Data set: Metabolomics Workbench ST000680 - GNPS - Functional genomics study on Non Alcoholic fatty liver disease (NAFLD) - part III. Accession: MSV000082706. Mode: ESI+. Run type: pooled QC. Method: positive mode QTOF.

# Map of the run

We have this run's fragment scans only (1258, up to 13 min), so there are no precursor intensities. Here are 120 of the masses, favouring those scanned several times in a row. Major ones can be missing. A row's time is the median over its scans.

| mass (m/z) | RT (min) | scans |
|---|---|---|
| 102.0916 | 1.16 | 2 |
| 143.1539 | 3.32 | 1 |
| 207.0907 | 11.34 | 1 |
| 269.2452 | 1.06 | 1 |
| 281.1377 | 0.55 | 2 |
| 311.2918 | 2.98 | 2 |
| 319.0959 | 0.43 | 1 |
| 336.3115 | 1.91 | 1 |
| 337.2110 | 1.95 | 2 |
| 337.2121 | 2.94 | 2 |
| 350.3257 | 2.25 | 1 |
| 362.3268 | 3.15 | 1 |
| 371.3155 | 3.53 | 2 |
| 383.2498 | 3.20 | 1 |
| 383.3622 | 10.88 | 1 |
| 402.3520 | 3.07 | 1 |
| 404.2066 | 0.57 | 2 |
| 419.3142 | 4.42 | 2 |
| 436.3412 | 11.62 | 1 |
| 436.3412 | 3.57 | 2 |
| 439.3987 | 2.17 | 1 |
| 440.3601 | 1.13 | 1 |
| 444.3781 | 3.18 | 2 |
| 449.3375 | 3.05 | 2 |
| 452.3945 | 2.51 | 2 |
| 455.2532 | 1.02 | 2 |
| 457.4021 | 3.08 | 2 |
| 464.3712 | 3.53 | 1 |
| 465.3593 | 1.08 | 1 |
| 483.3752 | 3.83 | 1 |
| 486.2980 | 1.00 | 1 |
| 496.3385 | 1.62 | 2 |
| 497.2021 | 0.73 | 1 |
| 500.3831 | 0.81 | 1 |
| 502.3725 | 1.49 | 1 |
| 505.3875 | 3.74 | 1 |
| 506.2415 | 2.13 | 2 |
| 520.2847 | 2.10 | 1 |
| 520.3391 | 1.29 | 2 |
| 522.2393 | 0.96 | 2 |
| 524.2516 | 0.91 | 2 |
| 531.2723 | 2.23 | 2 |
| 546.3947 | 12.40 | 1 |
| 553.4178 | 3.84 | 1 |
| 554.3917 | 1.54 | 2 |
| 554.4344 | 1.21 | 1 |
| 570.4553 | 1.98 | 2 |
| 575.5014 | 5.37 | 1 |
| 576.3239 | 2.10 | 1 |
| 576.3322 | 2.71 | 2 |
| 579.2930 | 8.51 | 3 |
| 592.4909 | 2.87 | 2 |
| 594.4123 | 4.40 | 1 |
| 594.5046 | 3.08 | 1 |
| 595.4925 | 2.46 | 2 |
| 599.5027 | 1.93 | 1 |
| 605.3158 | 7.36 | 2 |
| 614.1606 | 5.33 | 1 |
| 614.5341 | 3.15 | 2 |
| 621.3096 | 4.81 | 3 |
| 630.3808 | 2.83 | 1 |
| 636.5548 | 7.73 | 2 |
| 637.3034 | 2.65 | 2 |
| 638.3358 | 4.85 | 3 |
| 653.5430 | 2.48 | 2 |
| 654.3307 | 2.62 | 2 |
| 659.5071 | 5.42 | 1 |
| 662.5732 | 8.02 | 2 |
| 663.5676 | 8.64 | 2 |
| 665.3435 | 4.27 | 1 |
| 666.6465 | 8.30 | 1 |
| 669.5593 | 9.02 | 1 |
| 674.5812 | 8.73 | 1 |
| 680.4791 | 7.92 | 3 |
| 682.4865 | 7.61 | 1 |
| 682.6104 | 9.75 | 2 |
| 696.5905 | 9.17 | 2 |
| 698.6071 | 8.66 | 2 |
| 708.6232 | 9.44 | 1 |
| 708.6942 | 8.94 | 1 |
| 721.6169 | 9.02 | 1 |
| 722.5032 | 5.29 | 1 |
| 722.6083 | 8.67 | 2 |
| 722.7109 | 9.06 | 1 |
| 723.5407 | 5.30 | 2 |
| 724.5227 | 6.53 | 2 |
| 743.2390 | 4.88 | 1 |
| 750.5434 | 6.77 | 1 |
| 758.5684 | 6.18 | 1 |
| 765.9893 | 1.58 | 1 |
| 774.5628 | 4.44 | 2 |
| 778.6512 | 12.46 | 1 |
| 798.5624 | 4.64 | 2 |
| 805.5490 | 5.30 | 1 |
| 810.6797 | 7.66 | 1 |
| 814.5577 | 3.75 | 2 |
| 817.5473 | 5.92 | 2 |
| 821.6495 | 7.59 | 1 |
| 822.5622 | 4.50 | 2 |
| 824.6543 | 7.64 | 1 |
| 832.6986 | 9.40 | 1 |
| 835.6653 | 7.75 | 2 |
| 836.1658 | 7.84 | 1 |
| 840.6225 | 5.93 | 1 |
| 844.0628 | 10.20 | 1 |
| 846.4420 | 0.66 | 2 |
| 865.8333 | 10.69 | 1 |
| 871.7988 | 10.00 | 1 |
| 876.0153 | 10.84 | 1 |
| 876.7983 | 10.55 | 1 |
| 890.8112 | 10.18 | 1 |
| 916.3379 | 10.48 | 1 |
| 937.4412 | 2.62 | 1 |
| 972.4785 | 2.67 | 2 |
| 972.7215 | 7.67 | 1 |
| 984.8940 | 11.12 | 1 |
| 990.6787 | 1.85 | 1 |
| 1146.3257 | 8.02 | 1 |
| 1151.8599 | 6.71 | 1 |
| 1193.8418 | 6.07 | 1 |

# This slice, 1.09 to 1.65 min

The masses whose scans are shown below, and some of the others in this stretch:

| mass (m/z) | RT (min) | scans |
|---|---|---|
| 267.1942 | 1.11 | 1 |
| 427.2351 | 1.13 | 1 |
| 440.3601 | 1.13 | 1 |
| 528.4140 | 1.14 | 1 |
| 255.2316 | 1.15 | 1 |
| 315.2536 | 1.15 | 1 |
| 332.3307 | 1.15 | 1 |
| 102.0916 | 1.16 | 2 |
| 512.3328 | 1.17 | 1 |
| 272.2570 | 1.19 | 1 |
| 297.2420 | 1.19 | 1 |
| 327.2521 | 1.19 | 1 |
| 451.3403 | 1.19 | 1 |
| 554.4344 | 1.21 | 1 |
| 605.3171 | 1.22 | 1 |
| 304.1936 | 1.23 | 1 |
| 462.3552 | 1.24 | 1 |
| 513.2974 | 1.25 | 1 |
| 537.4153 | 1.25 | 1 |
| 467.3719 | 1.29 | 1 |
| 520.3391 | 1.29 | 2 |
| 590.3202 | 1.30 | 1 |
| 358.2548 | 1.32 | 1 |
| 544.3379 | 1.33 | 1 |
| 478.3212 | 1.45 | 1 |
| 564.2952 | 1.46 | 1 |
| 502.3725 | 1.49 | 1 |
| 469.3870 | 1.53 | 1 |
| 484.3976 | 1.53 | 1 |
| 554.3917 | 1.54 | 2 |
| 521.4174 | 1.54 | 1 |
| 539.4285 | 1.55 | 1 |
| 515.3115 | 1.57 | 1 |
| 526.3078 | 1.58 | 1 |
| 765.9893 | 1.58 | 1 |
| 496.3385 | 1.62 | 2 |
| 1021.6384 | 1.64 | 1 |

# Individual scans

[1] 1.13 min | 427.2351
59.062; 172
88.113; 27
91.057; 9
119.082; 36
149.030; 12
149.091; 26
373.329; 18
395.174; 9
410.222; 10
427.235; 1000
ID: By mass alone: 149.091 C5H13N2O3+, 88.113 C5H14N+.

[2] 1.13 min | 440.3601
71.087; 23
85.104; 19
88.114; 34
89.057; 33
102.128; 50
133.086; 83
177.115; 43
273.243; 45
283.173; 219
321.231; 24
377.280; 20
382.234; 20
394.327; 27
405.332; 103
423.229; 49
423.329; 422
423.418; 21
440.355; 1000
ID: By mass alone: 133.086 C6H13O3+, 102.128 C6H16N+. Often a marker: 133.086 (polyethylene glycol unit); isomers are possible.

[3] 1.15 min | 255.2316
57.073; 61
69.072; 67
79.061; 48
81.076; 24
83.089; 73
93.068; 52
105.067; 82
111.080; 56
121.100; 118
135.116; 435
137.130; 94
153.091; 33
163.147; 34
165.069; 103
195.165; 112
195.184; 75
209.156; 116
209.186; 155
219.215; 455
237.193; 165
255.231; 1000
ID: Likely formula C16H30O2 ([M+H]+, ion C16H31O2+).

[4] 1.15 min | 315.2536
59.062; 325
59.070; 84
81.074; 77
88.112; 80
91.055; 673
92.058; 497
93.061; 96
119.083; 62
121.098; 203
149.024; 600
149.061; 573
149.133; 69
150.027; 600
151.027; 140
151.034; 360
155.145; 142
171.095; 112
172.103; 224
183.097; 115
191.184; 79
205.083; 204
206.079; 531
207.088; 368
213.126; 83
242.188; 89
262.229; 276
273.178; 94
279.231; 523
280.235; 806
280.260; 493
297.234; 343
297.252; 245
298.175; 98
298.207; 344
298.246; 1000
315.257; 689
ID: By mass alone: 88.112 C5H14N+.

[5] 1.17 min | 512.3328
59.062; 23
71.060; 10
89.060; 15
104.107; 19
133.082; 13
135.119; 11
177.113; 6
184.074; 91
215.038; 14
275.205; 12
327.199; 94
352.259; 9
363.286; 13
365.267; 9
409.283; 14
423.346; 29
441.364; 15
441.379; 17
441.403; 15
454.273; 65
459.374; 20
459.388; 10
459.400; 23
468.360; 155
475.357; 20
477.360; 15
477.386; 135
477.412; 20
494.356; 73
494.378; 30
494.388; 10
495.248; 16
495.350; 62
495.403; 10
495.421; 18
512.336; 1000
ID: Ion formula probably C24H51NO8P+.

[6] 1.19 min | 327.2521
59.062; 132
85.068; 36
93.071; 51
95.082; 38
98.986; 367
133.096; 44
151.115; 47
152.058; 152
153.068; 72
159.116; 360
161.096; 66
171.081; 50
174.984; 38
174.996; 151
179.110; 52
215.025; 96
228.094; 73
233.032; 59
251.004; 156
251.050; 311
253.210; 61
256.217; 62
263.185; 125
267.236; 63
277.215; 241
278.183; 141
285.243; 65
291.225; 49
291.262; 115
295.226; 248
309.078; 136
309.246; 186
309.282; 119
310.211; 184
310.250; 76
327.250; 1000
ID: Ion formula probably C19H35O4+.

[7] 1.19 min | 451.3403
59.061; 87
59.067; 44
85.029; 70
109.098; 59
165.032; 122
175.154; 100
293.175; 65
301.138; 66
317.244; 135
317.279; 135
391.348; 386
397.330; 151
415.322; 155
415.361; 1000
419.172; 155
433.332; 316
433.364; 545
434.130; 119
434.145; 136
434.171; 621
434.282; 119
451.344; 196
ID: Losses from the precursor: H2O to 433.332. By mass alone: 59.061 C2H7N2+.

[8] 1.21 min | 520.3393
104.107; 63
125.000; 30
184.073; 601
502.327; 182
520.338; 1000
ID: LPC 18:2, C26H50NO7P, [M+H]+; lysophosphatidylcholine by its class-specific fragments. Double-bond position and branching are not determined.
Assigned peaks: 104.107 = C5H14NO+; 125.000 = C2H6O4P+; 184.073 = C5H15NO4P+; 502.327 = C26H49NO6P+ (H2O lost); 520.338 = C26H51NO7P+ precursor

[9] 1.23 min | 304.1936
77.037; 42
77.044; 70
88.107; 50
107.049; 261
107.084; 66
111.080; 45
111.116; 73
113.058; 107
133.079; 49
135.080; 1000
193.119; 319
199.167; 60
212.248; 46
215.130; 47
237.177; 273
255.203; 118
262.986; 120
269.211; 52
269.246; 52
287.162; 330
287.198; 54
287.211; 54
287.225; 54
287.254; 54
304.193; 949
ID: Unassigned.

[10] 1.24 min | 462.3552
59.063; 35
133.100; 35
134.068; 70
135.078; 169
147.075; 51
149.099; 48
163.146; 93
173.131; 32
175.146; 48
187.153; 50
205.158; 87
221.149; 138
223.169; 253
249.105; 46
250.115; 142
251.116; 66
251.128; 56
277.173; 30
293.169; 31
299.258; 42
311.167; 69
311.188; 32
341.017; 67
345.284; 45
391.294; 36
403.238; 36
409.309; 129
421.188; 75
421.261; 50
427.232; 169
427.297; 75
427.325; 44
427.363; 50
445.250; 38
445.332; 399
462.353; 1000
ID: Unknown.

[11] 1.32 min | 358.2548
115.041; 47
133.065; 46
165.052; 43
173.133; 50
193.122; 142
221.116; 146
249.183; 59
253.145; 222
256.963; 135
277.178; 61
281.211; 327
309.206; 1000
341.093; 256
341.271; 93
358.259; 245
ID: Ion formula probably C19H36NO5+. Confidence 0.54.
Assigned peaks: 133.065 = C9H9O+; 173.133 = C13H17+; 193.122 = C12H17O2+; 277.178 = C17H25O3+; 281.211 = C17H29O3+ (C2H7NO2 lost); 309.206 = C18H29O4+; 358.259 = C19H36NO5+ precursor

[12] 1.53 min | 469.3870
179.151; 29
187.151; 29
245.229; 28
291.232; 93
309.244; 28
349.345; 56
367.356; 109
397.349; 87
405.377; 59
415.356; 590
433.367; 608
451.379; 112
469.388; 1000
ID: Likely formula C28H52O5 ([M+H]+, ion C28H53O5+). Confidence 0.85.
Assigned peaks: 309.244 = C19H33O3+; 349.345 = C24H45O+; 367.356 = C24H47O2+; 415.356 = C28H47O2+ (3 H2O lost); 433.367 = C28H49O3+ (2 H2O lost); 451.379 = C28H51O4+ (H2O lost); 469.388 = C28H53O5+ precursor

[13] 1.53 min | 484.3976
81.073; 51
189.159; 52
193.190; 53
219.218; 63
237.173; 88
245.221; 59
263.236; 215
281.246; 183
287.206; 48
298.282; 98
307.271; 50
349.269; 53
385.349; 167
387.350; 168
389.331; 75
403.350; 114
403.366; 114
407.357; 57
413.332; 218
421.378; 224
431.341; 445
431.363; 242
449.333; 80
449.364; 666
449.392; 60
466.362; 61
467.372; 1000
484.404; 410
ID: Ion formula probably C28H54NO5+. Confidence 0.57.
Assigned peaks: 263.236 = C18H31O+; 281.246 = C18H33O2+; 387.350 = C26H45NO+•; 449.364 = C28H49O4+ (H2O + NH3 lost); 467.372 = C28H51O5+ (NH3 lost); 484.404 = C28H54NO5+ precursor

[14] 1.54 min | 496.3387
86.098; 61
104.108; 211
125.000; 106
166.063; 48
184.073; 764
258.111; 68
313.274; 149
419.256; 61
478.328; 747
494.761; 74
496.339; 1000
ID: lysophosphatidylcholine; LPC 16:0; C24H50NO7P; [M+H]+.
Assigned peaks: 125.000 = C2H6O4P+; 166.063 = C5H13NO3P+; 184.073 = C5H15NO4P+; 258.111 = C8H21NO6P+; 313.274 = C19H37O3+; 419.256 = C21H40O6P+; 478.328 = C24H49NO6P+ (H2O lost); 496.339 = C24H51NO7P+ precursor

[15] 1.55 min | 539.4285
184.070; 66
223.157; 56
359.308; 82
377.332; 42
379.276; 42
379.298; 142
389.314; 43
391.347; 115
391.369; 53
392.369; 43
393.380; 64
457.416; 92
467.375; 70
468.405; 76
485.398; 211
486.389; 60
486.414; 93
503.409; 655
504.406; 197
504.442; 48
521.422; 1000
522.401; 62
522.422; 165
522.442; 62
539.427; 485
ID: Ion formula probably C32H59O6+. This scan alone may not settle the call. Confidence 0.75.
Assigned peaks: 467.375 = C28H51O5+ (C4H8O lost); 485.398 = C32H53O3+ (3 H2O lost); 503.409 = C32H55O4+ (2 H2O lost); 521.422 = C32H57O5+ (H2O lost); 539.427 = C32H59O6+ precursor

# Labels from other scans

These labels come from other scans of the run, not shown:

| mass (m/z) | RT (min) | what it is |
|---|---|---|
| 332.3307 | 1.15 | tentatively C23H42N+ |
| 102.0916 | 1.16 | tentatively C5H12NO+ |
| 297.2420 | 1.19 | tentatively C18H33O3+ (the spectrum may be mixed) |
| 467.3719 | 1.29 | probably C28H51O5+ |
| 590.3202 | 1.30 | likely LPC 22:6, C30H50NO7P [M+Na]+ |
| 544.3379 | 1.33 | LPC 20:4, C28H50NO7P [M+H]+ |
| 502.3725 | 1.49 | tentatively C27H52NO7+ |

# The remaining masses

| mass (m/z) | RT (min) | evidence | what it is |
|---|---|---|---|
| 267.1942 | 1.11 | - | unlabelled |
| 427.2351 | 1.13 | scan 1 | unlabelled |
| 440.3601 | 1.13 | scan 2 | unlabelled |
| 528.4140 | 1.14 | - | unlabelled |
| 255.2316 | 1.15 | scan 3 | probably C16H30O2 [M+H]+ |
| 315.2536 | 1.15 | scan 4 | unlabelled |
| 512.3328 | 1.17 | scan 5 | tentatively C24H51NO8P+ |
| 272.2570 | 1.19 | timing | probably [M+NH4]+ of the molecule that gives 255.2316 (C16H30O2) |
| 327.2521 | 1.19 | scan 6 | tentatively C19H35O4+ |
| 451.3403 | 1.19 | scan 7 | unlabelled |
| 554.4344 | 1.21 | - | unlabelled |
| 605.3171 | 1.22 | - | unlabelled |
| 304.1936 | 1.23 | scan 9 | unlabelled |
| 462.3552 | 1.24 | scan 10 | unlabelled |
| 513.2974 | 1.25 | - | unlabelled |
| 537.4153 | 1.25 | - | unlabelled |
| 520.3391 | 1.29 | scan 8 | LPC 18:2, C26H50NO7P [M+H]+ |
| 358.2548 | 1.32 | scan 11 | tentatively C19H36NO5+ |
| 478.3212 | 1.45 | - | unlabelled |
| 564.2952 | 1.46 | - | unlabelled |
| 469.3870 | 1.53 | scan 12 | probably C28H52O5 [M+H]+ |
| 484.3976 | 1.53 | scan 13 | tentatively C28H54NO5+ |
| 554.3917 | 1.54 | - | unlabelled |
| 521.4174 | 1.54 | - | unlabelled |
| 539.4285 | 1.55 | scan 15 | tentatively C32H59O6+ |
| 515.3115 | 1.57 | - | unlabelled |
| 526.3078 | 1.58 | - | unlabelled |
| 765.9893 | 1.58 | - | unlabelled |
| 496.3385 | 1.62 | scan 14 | LPC 16:0, C24H50NO7P [M+H]+ |
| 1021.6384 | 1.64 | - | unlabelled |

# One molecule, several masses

- At 1.15 min, 2 masses probably come from one molecule, C16H30O2: 255.2316 [M+H]+ and 272.2570 [M+NH4]+.